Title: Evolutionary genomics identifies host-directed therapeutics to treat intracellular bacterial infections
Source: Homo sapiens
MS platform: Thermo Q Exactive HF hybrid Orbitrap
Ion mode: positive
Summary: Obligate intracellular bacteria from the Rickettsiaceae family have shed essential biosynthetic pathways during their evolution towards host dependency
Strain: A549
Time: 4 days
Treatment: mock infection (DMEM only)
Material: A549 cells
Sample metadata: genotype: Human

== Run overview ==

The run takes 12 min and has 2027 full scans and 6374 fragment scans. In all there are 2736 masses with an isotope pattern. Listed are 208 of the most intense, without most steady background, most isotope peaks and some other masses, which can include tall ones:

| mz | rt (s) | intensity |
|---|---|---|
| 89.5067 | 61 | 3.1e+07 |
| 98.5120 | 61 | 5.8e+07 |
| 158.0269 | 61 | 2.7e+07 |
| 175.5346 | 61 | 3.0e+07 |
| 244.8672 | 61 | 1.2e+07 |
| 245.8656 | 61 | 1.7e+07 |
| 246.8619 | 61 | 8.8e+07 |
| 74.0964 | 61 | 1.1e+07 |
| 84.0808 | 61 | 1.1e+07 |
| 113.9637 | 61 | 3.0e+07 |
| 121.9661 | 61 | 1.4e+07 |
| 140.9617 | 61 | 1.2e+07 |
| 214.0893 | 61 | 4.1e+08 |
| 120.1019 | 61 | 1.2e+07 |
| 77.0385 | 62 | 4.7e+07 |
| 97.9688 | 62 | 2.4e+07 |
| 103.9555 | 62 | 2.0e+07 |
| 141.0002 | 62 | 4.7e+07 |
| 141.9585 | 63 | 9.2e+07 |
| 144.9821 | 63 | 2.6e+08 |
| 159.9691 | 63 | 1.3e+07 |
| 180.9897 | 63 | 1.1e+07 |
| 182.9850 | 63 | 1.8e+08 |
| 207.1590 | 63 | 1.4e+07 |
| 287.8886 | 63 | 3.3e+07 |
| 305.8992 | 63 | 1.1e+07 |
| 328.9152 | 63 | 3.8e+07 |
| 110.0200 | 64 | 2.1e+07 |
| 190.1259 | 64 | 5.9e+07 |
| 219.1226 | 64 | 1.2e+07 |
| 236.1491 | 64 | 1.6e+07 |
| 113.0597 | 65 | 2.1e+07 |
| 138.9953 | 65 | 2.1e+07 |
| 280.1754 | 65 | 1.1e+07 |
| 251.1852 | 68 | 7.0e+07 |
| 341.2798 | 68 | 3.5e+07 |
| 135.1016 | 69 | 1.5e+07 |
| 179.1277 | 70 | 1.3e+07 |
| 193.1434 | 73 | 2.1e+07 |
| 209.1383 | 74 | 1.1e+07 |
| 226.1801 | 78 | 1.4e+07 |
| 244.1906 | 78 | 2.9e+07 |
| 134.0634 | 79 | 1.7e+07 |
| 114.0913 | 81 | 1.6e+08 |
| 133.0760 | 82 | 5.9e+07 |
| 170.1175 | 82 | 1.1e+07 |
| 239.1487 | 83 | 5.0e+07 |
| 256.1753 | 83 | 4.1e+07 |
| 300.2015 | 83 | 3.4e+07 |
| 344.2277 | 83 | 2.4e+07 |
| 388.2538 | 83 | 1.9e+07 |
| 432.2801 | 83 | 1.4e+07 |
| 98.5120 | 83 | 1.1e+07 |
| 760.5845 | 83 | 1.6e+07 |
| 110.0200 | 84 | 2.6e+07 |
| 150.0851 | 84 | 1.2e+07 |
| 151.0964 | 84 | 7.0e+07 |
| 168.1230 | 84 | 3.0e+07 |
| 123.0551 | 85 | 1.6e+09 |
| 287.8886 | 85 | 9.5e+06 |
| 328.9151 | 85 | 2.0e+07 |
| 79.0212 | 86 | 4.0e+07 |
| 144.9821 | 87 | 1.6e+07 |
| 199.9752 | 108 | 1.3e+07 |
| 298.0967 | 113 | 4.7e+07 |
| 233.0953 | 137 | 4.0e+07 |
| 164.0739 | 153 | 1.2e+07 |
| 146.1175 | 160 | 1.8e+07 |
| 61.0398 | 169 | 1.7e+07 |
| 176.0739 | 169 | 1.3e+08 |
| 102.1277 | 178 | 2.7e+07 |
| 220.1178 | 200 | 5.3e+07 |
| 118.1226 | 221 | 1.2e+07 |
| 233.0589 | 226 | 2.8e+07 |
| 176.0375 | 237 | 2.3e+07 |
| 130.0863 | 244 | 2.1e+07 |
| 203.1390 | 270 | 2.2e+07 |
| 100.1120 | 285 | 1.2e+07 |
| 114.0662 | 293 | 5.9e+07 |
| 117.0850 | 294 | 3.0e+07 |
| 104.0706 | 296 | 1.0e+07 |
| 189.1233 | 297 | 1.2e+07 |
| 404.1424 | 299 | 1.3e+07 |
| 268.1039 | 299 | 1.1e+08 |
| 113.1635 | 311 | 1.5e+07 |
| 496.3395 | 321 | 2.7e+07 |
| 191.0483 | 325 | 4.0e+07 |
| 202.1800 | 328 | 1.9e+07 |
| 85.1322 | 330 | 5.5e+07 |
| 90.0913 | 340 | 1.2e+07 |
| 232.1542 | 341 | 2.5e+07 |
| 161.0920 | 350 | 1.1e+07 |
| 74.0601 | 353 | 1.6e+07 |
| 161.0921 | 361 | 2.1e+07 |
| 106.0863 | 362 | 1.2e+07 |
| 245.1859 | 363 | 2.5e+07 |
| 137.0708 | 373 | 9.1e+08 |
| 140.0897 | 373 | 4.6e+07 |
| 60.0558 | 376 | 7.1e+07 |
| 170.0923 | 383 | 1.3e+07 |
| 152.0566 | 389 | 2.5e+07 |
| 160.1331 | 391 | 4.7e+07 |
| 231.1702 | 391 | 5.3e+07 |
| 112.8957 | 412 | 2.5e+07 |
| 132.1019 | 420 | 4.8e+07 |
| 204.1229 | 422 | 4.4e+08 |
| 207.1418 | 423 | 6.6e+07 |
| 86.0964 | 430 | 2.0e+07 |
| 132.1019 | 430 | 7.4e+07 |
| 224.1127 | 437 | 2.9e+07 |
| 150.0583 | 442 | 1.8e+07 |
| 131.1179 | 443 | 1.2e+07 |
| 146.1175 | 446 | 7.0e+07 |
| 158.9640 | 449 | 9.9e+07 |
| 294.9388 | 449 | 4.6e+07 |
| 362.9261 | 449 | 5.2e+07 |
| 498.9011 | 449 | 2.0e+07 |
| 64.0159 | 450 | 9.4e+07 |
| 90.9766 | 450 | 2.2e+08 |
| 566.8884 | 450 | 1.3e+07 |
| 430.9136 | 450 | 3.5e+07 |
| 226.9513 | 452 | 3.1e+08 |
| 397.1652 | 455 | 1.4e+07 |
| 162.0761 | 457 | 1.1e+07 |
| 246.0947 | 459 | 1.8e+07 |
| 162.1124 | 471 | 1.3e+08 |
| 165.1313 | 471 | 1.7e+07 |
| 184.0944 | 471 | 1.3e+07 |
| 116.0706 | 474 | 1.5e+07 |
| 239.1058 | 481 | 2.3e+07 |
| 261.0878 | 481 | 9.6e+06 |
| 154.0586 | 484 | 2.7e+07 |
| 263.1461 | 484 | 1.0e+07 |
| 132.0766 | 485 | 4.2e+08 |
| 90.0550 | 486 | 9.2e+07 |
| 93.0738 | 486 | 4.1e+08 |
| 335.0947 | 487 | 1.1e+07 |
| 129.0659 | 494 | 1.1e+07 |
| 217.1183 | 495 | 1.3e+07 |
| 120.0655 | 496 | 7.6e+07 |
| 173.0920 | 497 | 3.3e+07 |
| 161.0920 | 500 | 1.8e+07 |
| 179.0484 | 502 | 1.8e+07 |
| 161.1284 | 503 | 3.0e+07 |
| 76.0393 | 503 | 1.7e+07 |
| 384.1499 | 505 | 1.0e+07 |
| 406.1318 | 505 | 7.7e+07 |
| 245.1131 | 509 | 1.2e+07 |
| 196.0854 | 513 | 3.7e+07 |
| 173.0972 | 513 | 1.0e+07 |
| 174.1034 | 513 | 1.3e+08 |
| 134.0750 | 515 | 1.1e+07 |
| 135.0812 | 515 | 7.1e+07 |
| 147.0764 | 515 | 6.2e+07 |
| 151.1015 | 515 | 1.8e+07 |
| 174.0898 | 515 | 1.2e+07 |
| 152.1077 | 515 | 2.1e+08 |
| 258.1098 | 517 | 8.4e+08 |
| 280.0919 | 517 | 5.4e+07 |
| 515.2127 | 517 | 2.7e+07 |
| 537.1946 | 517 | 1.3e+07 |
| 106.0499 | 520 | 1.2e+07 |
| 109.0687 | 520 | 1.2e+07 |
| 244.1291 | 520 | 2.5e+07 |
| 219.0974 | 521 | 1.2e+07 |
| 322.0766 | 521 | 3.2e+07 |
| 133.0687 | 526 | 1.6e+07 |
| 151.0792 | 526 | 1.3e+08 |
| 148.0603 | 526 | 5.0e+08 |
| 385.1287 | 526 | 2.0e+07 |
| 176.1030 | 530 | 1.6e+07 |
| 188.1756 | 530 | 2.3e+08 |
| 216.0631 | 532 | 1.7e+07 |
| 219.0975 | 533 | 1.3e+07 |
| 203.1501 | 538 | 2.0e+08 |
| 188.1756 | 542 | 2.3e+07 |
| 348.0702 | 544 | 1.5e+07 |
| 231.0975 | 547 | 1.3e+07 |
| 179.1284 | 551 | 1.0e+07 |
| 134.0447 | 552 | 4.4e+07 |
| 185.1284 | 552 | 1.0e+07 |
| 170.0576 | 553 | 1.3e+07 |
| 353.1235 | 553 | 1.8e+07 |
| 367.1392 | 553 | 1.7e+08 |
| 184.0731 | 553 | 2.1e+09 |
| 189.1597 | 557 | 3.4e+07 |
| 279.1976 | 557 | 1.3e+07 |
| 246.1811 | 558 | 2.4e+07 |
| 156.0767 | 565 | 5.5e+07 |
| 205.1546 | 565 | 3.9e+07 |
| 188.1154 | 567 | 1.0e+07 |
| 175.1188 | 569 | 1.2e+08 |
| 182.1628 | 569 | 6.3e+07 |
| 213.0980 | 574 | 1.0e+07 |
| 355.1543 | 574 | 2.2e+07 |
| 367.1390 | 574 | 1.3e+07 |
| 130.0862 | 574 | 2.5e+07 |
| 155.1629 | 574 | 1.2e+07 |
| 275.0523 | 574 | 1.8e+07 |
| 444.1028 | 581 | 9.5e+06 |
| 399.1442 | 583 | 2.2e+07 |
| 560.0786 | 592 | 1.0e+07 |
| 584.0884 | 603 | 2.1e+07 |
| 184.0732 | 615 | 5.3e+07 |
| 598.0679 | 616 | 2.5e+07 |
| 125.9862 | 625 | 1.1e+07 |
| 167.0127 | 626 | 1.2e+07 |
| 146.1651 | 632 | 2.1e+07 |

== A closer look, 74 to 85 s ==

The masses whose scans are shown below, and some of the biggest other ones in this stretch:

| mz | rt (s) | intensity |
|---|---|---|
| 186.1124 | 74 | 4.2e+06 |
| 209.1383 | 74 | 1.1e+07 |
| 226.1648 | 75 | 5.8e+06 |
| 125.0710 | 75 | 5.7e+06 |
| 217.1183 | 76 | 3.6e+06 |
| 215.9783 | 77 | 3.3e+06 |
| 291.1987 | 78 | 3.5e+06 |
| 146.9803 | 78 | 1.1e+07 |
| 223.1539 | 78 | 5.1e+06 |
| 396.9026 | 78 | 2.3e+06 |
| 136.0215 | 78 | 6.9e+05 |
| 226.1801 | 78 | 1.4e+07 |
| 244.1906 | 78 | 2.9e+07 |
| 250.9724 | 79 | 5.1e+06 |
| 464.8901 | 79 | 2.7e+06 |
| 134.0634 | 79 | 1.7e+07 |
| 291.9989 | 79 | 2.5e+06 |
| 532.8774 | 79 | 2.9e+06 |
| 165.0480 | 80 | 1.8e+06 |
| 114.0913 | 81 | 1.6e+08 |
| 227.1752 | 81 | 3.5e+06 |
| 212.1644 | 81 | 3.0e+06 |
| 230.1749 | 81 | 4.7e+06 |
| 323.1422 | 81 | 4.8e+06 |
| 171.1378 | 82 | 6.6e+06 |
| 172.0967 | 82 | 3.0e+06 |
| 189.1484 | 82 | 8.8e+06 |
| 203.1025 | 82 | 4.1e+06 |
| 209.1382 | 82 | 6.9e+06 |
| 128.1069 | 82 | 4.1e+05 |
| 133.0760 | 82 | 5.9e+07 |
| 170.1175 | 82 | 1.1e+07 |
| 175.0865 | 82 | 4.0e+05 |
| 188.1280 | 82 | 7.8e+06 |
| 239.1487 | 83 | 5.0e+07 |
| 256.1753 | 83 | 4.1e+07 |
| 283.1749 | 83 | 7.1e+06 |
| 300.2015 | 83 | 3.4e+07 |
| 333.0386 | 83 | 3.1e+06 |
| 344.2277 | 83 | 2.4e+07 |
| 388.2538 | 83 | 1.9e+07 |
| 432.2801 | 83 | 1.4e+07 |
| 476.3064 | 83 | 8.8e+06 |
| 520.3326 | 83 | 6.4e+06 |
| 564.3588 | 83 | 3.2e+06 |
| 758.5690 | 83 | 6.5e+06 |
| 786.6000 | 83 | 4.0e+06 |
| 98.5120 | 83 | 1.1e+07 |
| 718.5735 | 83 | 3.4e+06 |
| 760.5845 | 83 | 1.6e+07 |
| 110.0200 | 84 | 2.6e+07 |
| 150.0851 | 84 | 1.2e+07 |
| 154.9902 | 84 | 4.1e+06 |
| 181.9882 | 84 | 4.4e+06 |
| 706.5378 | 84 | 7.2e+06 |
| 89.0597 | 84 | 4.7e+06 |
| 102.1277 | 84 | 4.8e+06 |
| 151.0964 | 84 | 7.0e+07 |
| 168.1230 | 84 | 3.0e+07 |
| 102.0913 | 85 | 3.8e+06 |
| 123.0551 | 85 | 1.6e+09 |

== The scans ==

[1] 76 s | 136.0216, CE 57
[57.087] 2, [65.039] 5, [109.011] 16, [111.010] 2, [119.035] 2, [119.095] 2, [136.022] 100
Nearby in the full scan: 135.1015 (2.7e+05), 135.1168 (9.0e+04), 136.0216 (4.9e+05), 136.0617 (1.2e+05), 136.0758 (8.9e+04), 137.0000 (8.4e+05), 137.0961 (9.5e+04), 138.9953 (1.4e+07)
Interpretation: The ion is C7H6NS+.
Annotated peaks: m/z 136.022 C7H6NS+ precursor | m/z 109.011 C6H5S+ (loss of HCN) | m/z 65.039 C5H5+ (loss of C2HNS)

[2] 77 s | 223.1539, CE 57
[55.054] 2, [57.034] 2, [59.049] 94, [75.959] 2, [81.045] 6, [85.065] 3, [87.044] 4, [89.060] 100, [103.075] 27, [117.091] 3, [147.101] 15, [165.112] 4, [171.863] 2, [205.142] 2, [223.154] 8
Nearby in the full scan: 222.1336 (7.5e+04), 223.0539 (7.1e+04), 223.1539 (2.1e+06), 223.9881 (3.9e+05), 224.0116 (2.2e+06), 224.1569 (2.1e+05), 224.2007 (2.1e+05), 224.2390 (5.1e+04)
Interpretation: [M+H]+ of C10H22O5; probably Tetraglyme, COCCOCCOCCOCCOC or a near isomer. Likely class: Organooxygen compounds.
Candidates for C10H22O5 [M+H]+, with the chance of each: Tetraglyme, COCCOCCOCCOCCOC: 39% | CC(O)COC(C)COCCOCCO (in silico): 4% | other: 57%
Annotated peaks: m/z 223.154 C10H23O5+ precursor | m/z 165.112 C7H17O4+ (loss of C3H6O) | m/z 147.101 C7H15O3+ (loss of C3H8O2) | m/z 103.075 C5H11O2+ | m/z 89.060 C4H9O2+ | m/z 87.044 C4H7O2+ | m/z 59.049 C3H7O+

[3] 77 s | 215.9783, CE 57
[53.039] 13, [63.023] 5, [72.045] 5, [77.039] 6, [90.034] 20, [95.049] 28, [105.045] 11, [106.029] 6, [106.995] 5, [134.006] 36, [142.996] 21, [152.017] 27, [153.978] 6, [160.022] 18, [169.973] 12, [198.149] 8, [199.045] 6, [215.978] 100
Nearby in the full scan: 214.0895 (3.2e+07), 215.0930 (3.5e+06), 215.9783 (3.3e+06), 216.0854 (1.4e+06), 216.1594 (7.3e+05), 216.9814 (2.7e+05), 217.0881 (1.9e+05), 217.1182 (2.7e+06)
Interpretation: Likely 2-Benzothiazolesulfonic acid, O=S(=O)(O)c1nc2ccccc2s1 (C7H5NO3S2, [M+H]+). Likely class: Benzothiazoles.
Candidates for C7H5NO3S2 [M+H]+, with the chance of each: 2-Benzothiazolesulfonic acid, O=S(=O)(O)c1nc2ccccc2s1: 72% | other: 28%
Annotated peaks: m/z 215.978 C7H6NO3S2+ precursor | m/z 169.973 C6H4NOS2+ (loss of CH2O2) | m/z 153.978 C6H4NS2+ (loss of CH2O3) | m/z 152.017 C7H6NOS+ (loss of O2S) | m/z 134.006 C7H4NS+ from *c1nc2ccccc2s1 | m/z 106.029 C6H4NO+ | m/z 90.034 C6H4N+ | m/z 77.039 C6H5+ phenyl | m/z 63.023 C5H3+ | m/z 53.039 C4H5+

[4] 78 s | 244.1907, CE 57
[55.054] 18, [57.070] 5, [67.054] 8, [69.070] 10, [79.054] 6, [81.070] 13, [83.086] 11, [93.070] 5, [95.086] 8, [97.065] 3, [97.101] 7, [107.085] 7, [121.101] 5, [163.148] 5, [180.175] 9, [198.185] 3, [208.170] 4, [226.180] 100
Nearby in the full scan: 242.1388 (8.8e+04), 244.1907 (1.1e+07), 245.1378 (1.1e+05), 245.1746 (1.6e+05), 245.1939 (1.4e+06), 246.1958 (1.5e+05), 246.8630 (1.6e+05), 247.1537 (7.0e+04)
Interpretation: C13H26NO3+; most likely C13H25NO3 as [M+H]+. No structure assigned. Likely class: Fatty Acyls.
Candidates for C13H25NO3 [M+H]+, with the chance of each: 13-amino-13-oxotridecanoic acid, NC(=O)CCCCCCCCCCCC(=O)O (in silico): 21% | other: 79%
Annotated peaks: m/z 226.180 C13H24NO2+ (loss of H2O) | m/z 180.175 C12H22N+ (loss of CH2O2 + H2O) | m/z 163.148 C12H19+ | m/z 121.101 C9H13+ | m/z 107.085 C8H11+ | m/z 97.101 C7H13+ | m/z 95.086 C7H11+ | m/z 93.070 C7H9+ | m/z 83.086 C6H11+ | m/z 81.070 C6H9+ | m/z 79.054 C6H7+ | m/z 69.070 C5H9+ | m/z 67.054 C5H7+ | m/z 57.070 C4H9+ | m/z 55.054 C4H7+

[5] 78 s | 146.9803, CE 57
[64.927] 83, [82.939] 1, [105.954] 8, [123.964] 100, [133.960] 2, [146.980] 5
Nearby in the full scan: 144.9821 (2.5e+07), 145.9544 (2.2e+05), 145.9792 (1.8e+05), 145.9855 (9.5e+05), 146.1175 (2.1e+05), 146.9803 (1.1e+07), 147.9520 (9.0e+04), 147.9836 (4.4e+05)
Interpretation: Reads as inorganic or metal-containing ion.

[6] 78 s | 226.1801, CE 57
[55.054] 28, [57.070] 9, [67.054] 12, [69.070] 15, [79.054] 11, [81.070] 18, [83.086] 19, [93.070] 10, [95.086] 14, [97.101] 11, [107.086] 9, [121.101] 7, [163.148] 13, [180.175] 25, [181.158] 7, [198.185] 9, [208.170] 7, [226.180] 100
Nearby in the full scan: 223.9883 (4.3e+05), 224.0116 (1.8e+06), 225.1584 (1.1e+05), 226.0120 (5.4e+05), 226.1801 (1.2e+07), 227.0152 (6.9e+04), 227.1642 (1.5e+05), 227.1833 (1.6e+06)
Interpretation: Appears at about the same time as scan 4, and the two masses fit one molecule, C13H25NO3, as [M+H]+ there and [M+H-H2O]+ here. The ion is then C13H24NO2+.
Annotated peaks: m/z 226.180 C13H24NO2+ precursor | m/z 181.158 C12H21O+ (loss of CH3NO) | m/z 180.175 C12H22N+ (loss of CH2O2) | m/z 163.148 C12H19+ (loss of CH5NO2) | m/z 121.101 C9H13+ | m/z 107.086 C8H11+ | m/z 97.101 C7H13+ | m/z 95.086 C7H11+ | m/z 93.070 C7H9+ | m/z 83.086 C6H11+ | m/z 81.070 C6H9+ | m/z 79.054 C6H7+ | m/z 69.070 C5H9+ | m/z 67.054 C5H7+ | m/z 57.070 C4H9+ | m/z 55.054 C4H7+

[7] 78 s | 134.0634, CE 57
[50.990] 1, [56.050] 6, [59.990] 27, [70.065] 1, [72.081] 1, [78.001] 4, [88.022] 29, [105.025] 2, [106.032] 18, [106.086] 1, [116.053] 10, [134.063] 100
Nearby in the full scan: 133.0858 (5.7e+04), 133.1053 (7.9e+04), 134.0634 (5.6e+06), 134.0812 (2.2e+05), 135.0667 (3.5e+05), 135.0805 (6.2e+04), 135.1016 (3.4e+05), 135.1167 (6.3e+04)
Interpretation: C5H12NOS+; most likely C5H11NOS as [M+H]+. No structure assigned.
Annotated peaks: m/z 134.063 C5H12NOS+ precursor | m/z 116.053 C5H10NS+ (loss of H2O) | m/z 106.032 C3H8NOS+ (loss of C2H4) | m/z 88.022 C3H6NS+ (loss of C2H6O) | m/z 78.001 CH4NOS+ (loss of C4H8) | m/z 59.990 CH2NS+ (loss of C4H10O) | m/z 56.050 C3H6N+ (loss of C2H6OS) | m/z 50.990 H3OS+ (loss of C5H9N)

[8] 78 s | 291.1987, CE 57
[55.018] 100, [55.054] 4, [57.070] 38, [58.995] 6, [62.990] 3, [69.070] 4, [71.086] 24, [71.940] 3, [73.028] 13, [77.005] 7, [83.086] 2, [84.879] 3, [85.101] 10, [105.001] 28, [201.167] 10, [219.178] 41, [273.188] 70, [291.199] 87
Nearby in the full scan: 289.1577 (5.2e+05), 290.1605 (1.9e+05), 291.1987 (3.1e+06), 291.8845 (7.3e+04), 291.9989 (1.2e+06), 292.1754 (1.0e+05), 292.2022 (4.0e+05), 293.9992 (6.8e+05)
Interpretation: Tentatively 3-dodecylsulfinylpropanoic acid, CCCCCCCCCCCCS(=O)CCC(=O)O or a related isomer (C15H30O3S, [M+H]+). Likely class: Fatty Acyls.
Annotated peaks: m/z 291.199 C15H31O3S+ precursor | m/z 273.188 C15H29O2S+ (loss of H2O) | m/z 219.178 C12H27OS+ (loss of C3H4O2) | m/z 201.167 C12H25S+ (loss of C3H6O3) | m/z 105.001 C3H5O2S+ | m/z 85.101 C6H13+ | m/z 77.005 C2H5OS+ | m/z 73.028 C3H5O2+ | m/z 71.086 C5H11+ | m/z 69.070 C5H9+ | m/z 58.995 C2H3S+ | m/z 57.070 C4H9+ | m/z 55.018 C3H3O+

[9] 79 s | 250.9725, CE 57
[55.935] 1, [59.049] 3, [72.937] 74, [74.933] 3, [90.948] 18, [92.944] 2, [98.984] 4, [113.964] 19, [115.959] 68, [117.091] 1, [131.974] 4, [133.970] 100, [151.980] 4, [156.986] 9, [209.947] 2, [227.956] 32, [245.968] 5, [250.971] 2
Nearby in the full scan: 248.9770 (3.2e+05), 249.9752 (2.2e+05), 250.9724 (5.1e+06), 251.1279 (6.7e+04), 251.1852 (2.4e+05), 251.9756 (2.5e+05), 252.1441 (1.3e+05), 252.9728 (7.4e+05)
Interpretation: Reads as inorganic or metal-containing ion.

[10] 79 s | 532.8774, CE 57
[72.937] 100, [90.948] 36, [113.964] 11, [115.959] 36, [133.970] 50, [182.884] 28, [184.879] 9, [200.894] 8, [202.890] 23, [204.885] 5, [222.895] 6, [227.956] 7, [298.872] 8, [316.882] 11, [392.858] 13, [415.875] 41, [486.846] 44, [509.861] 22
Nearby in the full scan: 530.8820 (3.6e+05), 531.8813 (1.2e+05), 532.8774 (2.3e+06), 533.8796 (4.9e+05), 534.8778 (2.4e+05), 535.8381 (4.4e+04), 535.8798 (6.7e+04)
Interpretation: Reads as inorganic or metal-containing ion.

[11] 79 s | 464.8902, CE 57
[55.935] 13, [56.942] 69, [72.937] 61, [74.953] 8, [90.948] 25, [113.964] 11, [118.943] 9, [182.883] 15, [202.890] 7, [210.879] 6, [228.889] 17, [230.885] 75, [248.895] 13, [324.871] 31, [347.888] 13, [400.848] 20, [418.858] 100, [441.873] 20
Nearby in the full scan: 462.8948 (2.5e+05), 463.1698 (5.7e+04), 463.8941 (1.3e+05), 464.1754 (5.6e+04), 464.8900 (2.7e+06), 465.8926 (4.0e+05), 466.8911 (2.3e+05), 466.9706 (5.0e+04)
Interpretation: Reads as inorganic or metal-containing ion.

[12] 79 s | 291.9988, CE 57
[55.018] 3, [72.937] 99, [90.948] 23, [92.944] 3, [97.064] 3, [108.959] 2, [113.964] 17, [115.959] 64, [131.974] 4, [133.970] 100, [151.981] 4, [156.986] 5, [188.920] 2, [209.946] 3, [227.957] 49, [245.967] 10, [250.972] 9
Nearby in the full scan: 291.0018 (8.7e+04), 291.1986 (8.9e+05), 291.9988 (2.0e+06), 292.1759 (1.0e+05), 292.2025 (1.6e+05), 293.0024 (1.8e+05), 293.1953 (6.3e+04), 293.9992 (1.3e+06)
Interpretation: Reads as inorganic or metal-containing ion.

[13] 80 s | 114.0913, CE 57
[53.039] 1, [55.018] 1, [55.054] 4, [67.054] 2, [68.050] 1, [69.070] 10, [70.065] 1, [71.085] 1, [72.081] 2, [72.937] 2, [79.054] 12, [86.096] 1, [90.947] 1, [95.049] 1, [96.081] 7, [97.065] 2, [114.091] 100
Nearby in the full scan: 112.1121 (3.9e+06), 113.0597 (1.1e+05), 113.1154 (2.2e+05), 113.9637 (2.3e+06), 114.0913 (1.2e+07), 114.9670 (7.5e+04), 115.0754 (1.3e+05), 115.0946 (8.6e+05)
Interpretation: The ion is C6H12NO+.
Annotated peaks: m/z 114.091 C6H12NO+ precursor | m/z 97.065 C6H9O+ (loss of NH3) | m/z 96.081 C6H10N+ (loss of H2O) | m/z 86.096 C5H12N+ (loss of CO) | m/z 79.054 C6H7+ (loss of H2O + NH3) | m/z 72.081 C4H10N+ (loss of C2H2O) | m/z 71.085 C5H11+ (loss of HNCO) | m/z 70.065 C4H8N+ (loss of C2H4O) | m/z 69.070 C5H9+ (loss of CH3NO) | m/z 68.050 C4H6N+ (loss of C2H6O) | m/z 67.054 C5H7+ (loss of CH5NO) | m/z 55.054 C4H7+ (loss of C2H5NO) | m/z 55.018 C3H3O+ (loss of C3H9N) | m/z 53.039 C4H5+ (loss of C2H7NO)

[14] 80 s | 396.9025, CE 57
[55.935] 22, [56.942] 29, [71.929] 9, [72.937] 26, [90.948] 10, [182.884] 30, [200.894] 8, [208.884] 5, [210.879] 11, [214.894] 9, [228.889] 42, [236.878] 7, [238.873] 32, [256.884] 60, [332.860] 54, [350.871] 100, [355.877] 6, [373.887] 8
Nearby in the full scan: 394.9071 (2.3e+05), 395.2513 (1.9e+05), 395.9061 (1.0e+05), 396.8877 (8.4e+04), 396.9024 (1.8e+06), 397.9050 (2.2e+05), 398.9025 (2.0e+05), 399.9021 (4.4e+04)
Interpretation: Reads as inorganic or metal-containing ion.

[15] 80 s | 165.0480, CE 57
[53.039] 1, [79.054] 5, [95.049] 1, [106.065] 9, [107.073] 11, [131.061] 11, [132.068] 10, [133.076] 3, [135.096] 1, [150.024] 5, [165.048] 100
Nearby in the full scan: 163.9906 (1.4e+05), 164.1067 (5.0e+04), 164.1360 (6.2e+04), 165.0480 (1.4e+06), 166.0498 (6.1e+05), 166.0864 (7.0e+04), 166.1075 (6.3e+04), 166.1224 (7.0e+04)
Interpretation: Level 3: C8H8N2S | [M+H]+ | 1-Methyl-1,3-dihydro-2H-benzimidazole-2-thione or isomer | Cn1c(=S)[nH]c2ccccc21.
Annotated peaks: m/z 165.048 C8H9N2S+ precursor | m/z 150.024 C7H6N2S+• | m/z 133.076 C8H9N2+ (loss of S) | m/z 132.068 C8H8N2+• | m/z 131.061 C8H7N2+ (loss of H2S) | m/z 107.073 C7H9N+• | m/z 106.065 C7H8N+ (loss of CHNS)

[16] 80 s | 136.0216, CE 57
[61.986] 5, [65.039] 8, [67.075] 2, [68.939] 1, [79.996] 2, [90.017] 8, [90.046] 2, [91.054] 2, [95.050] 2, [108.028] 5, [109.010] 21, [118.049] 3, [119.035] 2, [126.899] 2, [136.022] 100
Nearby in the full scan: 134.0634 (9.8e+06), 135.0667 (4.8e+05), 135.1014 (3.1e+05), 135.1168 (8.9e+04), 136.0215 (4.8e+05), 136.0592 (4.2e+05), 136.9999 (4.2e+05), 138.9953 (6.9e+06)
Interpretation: Tentative composition C7H6NS+. The spectrum may be mixed.
Annotated peaks: m/z 136.022 C7H6NS+ precursor | m/z 109.010 C6H5S+ (loss of HCN) | m/z 65.039 C5H5+ (loss of C2HNS)

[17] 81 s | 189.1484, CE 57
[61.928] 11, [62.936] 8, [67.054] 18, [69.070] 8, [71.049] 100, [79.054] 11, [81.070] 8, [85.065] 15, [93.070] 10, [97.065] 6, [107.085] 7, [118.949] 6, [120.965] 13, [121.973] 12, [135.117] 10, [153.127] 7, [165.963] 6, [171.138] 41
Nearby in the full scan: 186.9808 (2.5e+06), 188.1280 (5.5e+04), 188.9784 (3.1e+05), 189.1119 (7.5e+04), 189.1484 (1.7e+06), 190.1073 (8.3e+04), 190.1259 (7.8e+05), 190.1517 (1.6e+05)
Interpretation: C10H21O3+; most likely C10H20O3 as [M+H]+. No structure assigned.
Candidates for C10H20O3 [M+H]+, with the chance of each: 10-Hydroxydecanoic acid, O=C(O)CCCCCCCCCO: 6% | 2,6-Dimethyl-7-octene-2,3,6-triol, C=CC(C)(O)CCC(O)C(C)(C)O: 4% | other: 90%
Annotated peaks: m/z 171.138 C10H19O2+ (loss of H2O) | m/z 153.127 C10H17O+ (loss of 2 H2O) | m/z 135.117 C10H15+ (loss of 3 H2O) | m/z 107.085 C8H11+ | m/z 97.065 C6H9O+ | m/z 93.070 C7H9+ | m/z 85.065 C5H9O+ | m/z 81.070 C6H9+ | m/z 79.054 C6H7+ | m/z 71.049 C4H7O+ | m/z 69.070 C5H9+ | m/z 67.054 C5H7+

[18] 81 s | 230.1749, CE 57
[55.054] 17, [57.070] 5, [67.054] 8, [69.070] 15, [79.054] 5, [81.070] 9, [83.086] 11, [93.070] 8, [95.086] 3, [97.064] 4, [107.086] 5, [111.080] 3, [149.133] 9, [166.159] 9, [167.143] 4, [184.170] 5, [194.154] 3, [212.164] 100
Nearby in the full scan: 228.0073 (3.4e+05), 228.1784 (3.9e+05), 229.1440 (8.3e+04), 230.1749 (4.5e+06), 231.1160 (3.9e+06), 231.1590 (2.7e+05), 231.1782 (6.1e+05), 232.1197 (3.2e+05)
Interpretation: C12H24NO3+; most likely C12H23NO3 as [M+H]+. No structure assigned. Likely class: Fatty Acyls.
Candidates for C12H23NO3 [M+H]+, with the chance of each: 12-amino-12-oxododecanoic acid, NC(=O)CCCCCCCCCCC(=O)O (in silico): 21% | other: 79%
Annotated peaks: m/z 212.164 C12H22NO2+ (loss of H2O) | m/z 184.170 C11H22NO+ (loss of CH2O2) | m/z 166.159 C11H20N+ (loss of CH2O2 + H2O) | m/z 149.133 C11H17+ | m/z 107.086 C8H11+ | m/z 97.064 C6H9O+ | m/z 93.070 C7H9+ | m/z 83.086 C6H11+ | m/z 81.070 C6H9+ | m/z 79.054 C6H7+ | m/z 69.070 C5H9+ | m/z 67.054 C5H7+ | m/z 57.070 C4H9+ | m/z 55.054 C4H7+

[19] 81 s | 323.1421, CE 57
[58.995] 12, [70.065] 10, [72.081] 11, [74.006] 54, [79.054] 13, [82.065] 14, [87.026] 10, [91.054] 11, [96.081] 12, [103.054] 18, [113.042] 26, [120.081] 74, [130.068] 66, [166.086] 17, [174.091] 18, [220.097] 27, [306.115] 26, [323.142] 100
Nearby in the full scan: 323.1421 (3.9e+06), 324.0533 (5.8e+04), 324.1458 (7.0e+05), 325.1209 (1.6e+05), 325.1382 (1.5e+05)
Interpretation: C16H23N2O3S+; most likely C16H22N2O3S as [M+H]+. No structure assigned. Likely class: Carboxylic acids and derivatives.
Annotated peaks: m/z 323.142 C16H23N2O3S+ precursor | m/z 306.115 C16H20NO3S+ (loss of NH3) | m/z 220.097 C12H14NO3+ | m/z 174.091 C11H12NO+ | m/z 166.086 C9H12NO2+ | m/z 130.068 C6H12NS+ | m/z 120.081 C8H10N+ | m/z 113.042 C6H9S+ | m/z 103.054 C8H7+ | m/z 96.081 C6H10N+ | m/z 91.054 C7H7+ | m/z 87.026 C4H7S+ | m/z 82.065 C5H8N+ | m/z 79.054 C6H7+ | m/z 74.006 C2H4NS+ | m/z 72.081 C4H10N+ | m/z 70.065 C4H8N+ | m/z 58.995 C2H3S+

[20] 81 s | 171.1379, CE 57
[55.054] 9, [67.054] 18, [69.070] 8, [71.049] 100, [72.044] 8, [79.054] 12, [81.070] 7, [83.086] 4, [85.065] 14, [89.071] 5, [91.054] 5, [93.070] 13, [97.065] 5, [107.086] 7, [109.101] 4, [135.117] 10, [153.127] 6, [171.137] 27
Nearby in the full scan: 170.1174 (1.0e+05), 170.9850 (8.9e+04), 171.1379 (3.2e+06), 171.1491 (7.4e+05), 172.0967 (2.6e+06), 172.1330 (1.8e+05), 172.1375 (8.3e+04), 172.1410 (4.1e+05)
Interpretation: Appears at about the same time as scan 17, and the two masses fit one molecule, C10H20O3, as [M+H]+ there and [M+H-H2O]+ here. The ion is then C10H19O2+.
Annotated peaks: m/z 171.137 C10H19O2+ precursor | m/z 153.127 C10H17O+ (loss of H2O) | m/z 135.117 C10H15+ (loss of 2 H2O) | m/z 109.101 C8H13+ (loss of C2H6O2) | m/z 107.086 C8H11+ | m/z 97.065 C6H9O+ (loss of C4H10O) | m/z 93.070 C7H9+ | m/z 91.054 C7H7+ | m/z 85.065 C5H9O+ (loss of C5H10O) | m/z 83.086 C6H11+ (loss of C4H8O2) | m/z 81.070 C6H9+ (loss of C4H10O2) | m/z 79.054 C6H7+ | m/z 71.049 C4H7O+ | m/z 69.070 C5H9+ | m/z 67.054 C5H7+ | m/z 55.054 C4H7+

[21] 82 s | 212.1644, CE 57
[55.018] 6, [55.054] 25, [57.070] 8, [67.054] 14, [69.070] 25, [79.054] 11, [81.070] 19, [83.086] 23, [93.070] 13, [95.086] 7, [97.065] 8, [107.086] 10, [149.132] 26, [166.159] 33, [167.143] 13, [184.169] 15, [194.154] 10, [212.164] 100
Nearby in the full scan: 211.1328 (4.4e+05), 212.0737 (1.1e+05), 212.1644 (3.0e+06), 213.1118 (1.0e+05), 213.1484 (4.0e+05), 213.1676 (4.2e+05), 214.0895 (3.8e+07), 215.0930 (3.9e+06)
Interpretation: Comes out with scan 18, and the two masses fit one molecule, C12H23NO3, as [M+H]+ there and [M+H-H2O]+ here. The ion is then C12H22NO2+.
Annotated peaks: m/z 212.164 C12H22NO2+ precursor | m/z 194.154 C12H20NO+ (loss of H2O) | m/z 184.169 C11H22NO+ (loss of CO) | m/z 167.143 C11H19O+ (loss of CH3NO) | m/z 166.159 C11H20N+ (loss of CH2O2) | m/z 149.132 C11H17+ (loss of CH5NO2) | m/z 107.086 C8H11+ | m/z 97.065 C6H9O+ | m/z 95.086 C7H11+ | m/z 93.070 C7H9+ | m/z 83.086 C6H11+ | m/z 81.070 C6H9+ | m/z 79.054 C6H7+ | m/z 69.070 C5H9+ | m/z 67.054 C5H7+ | m/z 57.070 C4H9+ | m/z 55.054 C4H7+ | m/z 55.018 C3H3O+

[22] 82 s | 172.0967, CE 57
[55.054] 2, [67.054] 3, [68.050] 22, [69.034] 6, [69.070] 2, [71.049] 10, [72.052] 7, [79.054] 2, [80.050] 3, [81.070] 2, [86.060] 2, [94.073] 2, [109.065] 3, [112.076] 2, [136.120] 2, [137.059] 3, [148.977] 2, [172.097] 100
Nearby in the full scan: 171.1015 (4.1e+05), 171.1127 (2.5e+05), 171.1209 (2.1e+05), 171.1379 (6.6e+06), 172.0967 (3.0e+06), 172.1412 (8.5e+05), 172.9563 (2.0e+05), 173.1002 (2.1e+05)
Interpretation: C8H14NO3+; most likely C8H13NO3 as [M+H]+. No structure assigned.
Annotated peaks: m/z 172.097 C8H14NO3+ precursor | m/z 137.059 C8H9O2+ (loss of H2O + NH3) | m/z 112.076 C6H10NO+ (loss of C2H4O2) | m/z 109.065 C7H9O+ (loss of CH5NO2) | m/z 86.060 C4H8NO+ (loss of C4H6O2) | m/z 81.070 C6H9+ (loss of C2H5NO3) | m/z 80.050 C5H6N+ (loss of C3H8O3) | m/z 79.054 C6H7+ (loss of C2H7NO3) | m/z 71.049 C4H7O+ | m/z 69.070 C5H9+ | m/z 69.034 C4H5O+ | m/z 68.050 C4H6N+ | m/z 67.054 C5H7+ | m/z 55.054 C4H7+

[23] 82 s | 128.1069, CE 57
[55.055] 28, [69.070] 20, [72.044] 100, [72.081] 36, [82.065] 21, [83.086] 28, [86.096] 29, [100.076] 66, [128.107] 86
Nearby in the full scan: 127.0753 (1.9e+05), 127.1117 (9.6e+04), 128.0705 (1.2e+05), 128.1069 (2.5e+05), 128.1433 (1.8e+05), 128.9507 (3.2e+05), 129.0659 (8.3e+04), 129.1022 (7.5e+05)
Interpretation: C7H14NO+; most likely C7H13NO as [M+H]+. No structure assigned. The spectrum may be mixed.
Candidates for C7H13NO [M+H]+, with the chance of each: hept-3-enamide, CCCC=CCC(N)=O: 7% | 3-(2-methylbutyl)aziridin-2-one, CCC(C)CC1NC1=O: 5% | other: 88%
Annotated peaks: m/z 128.107 C7H14NO+ precursor | m/z 100.076 C5H10NO+ (loss of C2H4) | m/z 86.096 C5H12N+ (loss of C2H2O) | m/z 83.086 C6H11+ (loss of CH3NO) | m/z 82.065 C5H8N+ (loss of C2H6O) | m/z 72.081 C4H10N+ (loss of C3H4O) | m/z 72.044 C3H6NO+ (loss of C4H8) | m/z 69.070 C5H9+ (loss of C2H5NO) | m/z 55.055 C4H7+ (loss of C3H7NO)

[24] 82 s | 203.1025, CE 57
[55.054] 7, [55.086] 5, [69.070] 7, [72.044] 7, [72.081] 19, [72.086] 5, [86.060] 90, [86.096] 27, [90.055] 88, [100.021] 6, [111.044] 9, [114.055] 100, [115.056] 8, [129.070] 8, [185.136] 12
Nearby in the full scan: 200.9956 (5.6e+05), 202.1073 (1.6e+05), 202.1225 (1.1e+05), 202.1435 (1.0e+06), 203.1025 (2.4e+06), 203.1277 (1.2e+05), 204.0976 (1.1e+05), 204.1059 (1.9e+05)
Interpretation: C8H15N2O4+; most likely C8H14N2O4 as [M+H]+. No structure assigned. Likely class: Carboxylic acids and derivatives.
Candidates for C8H14N2O4 [M+H]+, with the chance of each: 2-[[(2S)-2-acetamidopropanoyl]amino]propanoic acid, CC(=O)NC(C)C(=O)NC(C)C(=O)O: 31% | other: 69%
Annotated peaks: m/z 114.055 C5H8NO2+ (loss of C3H7NO2) | m/z 111.044 C6H7O2+ (loss of C2H8N2O2) | m/z 90.055 C3H8NO2+ | m/z 86.096 C5H12N+ | m/z 86.060 C4H8NO+ | m/z 72.081 C4H10N+ | m/z 72.044 C3H6NO+ | m/z 69.070 C5H9+ | m/z 55.054 C4H7+

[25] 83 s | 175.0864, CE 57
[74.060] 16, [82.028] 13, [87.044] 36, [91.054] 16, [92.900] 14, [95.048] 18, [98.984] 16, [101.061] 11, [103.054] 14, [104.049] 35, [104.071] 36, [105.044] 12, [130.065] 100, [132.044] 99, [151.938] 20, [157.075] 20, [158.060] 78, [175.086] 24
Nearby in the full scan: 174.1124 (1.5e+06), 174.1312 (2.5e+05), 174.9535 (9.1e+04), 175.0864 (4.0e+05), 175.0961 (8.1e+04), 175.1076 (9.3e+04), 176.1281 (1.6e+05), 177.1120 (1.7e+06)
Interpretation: C10H11N2O+; most likely C10H10N2O as [M+H]+. No structure assigned.
Annotated peaks: m/z 175.086 C10H11N2O+ precursor | m/z 158.060 C10H8NO+ (loss of NH3) | m/z 157.075 C10H9N2+ (loss of H2O) | m/z 132.044 C8H6NO+ (loss of C2H5N) | m/z 130.065 C9H8N+ (loss of CH3NO) | m/z 105.044 C6H5N2+ (loss of C4H6O) | m/z 104.049 C7H6N+ (loss of C3H5NO) | m/z 103.054 C8H7+ (loss of C2H4N2O) | m/z 95.048 C6H7O+ (loss of C4H4N2) | m/z 91.054 C7H7+ (loss of C3H4N2O) | m/z 82.028 C4H4NO+ (loss of C6H7N)

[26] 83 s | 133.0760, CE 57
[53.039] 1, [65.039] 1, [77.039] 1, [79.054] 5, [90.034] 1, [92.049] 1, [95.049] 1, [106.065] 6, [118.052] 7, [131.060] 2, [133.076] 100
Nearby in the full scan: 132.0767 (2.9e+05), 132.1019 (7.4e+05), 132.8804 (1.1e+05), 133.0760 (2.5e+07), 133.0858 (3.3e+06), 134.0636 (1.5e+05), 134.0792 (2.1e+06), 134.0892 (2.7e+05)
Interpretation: The ion is C8H9N2+.
Annotated peaks: m/z 133.076 C8H9N2+ precursor | m/z 118.052 C7H6N2+• | m/z 106.065 C7H8N+ (loss of HCN) | m/z 92.049 C6H6N+ (loss of C2H3N) | m/z 90.034 C6H4N+ (loss of C2H5N) | m/z 79.054 C6H7+ (loss of C2H2N2) | m/z 77.039 C6H5+ (loss of C2H4N2) | m/z 65.039 C5H5+ (loss of C3H4N2) | m/z 53.039 C4H5+ (loss of C4H4N2)

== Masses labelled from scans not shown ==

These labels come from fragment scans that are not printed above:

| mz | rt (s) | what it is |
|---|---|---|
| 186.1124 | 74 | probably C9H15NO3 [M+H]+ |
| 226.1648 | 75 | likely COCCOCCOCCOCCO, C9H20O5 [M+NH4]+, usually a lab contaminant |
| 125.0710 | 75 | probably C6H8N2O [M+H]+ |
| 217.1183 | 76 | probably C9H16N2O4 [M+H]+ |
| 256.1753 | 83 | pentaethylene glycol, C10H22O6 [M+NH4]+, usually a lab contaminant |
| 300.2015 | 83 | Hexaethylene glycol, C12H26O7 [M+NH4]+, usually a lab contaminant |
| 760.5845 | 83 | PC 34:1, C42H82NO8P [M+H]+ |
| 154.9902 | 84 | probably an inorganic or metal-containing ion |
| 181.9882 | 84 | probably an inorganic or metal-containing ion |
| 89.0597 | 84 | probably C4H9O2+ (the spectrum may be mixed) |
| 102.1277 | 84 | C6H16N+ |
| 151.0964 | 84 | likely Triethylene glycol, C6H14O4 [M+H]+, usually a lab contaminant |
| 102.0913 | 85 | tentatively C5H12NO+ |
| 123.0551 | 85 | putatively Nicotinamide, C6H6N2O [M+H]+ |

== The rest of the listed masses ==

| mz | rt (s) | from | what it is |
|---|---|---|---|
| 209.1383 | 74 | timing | probably [M+H]+ of the molecule that gives 226.1648 (likely COCCOCCOCCOCCO), usually a lab contaminant |
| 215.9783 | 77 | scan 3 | likely 2-Benzothiazolesulfonic acid, C7H5NO3S2 [M+H]+, usually a lab contaminant |
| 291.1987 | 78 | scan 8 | tentatively 3-dodecylsulfinylpropanoic acid or an isomer, C15H30O3S [M+H]+ |
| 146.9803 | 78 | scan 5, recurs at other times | probably an inorganic or metal-containing ion (perhaps background, or a peak's tail) |
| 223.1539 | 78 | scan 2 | likely Tetraglyme or an isomer, C10H22O5 [M+H]+, usually a lab contaminant |
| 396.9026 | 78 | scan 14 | probably an inorganic or metal-containing ion |
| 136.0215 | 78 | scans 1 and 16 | C7H6NS+ |
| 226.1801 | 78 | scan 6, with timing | probably [M+H-H2O]+ of the molecule that gives 244.1906 (C13H25NO3) |
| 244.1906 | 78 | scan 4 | probably C13H25NO3 [M+H]+ |
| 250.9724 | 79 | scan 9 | probably an inorganic or metal-containing ion |
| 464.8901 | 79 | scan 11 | probably an inorganic or metal-containing ion |
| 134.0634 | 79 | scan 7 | probably C5H11NOS [M+H]+ |
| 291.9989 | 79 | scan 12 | probably an inorganic or metal-containing ion |
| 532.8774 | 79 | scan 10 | probably an inorganic or metal-containing ion |
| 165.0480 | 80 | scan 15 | tentatively 1-Methyl-1,3-dihydro-2H-benzimidazole-2-thione or an isomer, C8H8N2S [M+H]+ |
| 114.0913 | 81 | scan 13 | C6H12NO+ |
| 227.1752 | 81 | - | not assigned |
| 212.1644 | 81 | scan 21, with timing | probably [M+H-H2O]+ of the molecule that gives 230.1749 (C12H23NO3) |
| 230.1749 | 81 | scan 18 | probably C12H23NO3 [M+H]+ |
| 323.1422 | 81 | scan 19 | probably C16H22N2O3S [M+H]+ |
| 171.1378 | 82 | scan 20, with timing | probably [M+H-H2O]+ of the molecule that gives 189.1484 (C10H20O3) |
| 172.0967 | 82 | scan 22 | probably C8H13NO3 [M+H]+ |
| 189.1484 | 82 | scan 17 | probably C10H20O3 [M+H]+ |
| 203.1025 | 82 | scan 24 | probably C8H14N2O4 [M+H]+ |
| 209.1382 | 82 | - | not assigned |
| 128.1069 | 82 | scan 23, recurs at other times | probably C7H13NO [M+H]+ (the spectrum may be mixed) (perhaps background, or a peak's tail) |
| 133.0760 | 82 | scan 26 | C8H9N2+ |
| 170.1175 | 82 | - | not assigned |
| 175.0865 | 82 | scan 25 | probably C10H10N2O [M+H]+ |
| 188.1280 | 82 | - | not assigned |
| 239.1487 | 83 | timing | probably [M+H]+ of the molecule that gives 256.1753 (pentaethylene glycol), usually a lab contaminant |
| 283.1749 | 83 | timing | probably [M+H]+ of the molecule that gives 300.2015 (Hexaethylene glycol), usually a lab contaminant |
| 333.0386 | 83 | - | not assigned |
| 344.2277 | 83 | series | likely a PEG-type polymer or detergent, in a series with steps of C2H4O |
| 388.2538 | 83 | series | likely a PEG-type polymer or detergent, in a series with steps of C2H4O |
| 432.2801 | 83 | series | likely a PEG-type polymer or detergent, in a series with steps of C2H4O |
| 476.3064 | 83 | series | likely a PEG-type polymer or detergent, in a series with steps of C2H4O |
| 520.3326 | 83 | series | likely a PEG-type polymer or detergent, in a series with steps of C2H4O |
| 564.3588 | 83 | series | likely a PEG-type polymer or detergent, in a series with steps of C2H4O |
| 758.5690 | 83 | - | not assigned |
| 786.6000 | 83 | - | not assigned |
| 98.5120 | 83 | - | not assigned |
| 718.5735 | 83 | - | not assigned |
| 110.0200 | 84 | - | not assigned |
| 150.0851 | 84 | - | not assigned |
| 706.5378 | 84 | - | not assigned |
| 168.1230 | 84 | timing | probably [M+NH4]+ of the molecule that gives 151.0964 (likely Triethylene glycol), usually a lab contaminant |

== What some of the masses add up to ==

- At 75 s, 2 masses probably come from one molecule, likely COCCOCCOCCOCCO (C9H20O5), usually a lab contaminant: 226.1648 [M+NH4]+ and 209.1383 [M+H]+.
- At 78 s, 2 masses probably come from one molecule, C13H25NO3: 244.1906 [M+H]+ and 226.1801 [M+H-H2O]+.
- At 81 s, 2 masses probably come from one molecule, C12H23NO3: 230.1749 [M+H]+ and 212.1644 [M+H-H2O]+.
- At 82 s, 2 masses probably come from one molecule, C10H20O3: 189.1484 [M+H]+ and 171.1378 [M+H-H2O]+.
- At 83 s, 2 masses probably come from one molecule, pentaethylene glycol (C10H22O6), usually a lab contaminant: 256.1753 [M+NH4]+ and 239.1487 [M+H]+.
- At 83 s, 2 masses probably come from one molecule, Hexaethylene glycol (C12H26O7), usually a lab contaminant: 300.2015 [M+NH4]+ and 283.1749 [M+H]+.
- At 84 s, 2 masses probably come from one molecule, likely Triethylene glycol (C6H14O4), usually a lab contaminant: 151.0964 [M+H]+ and 168.1230 [M+NH4]+.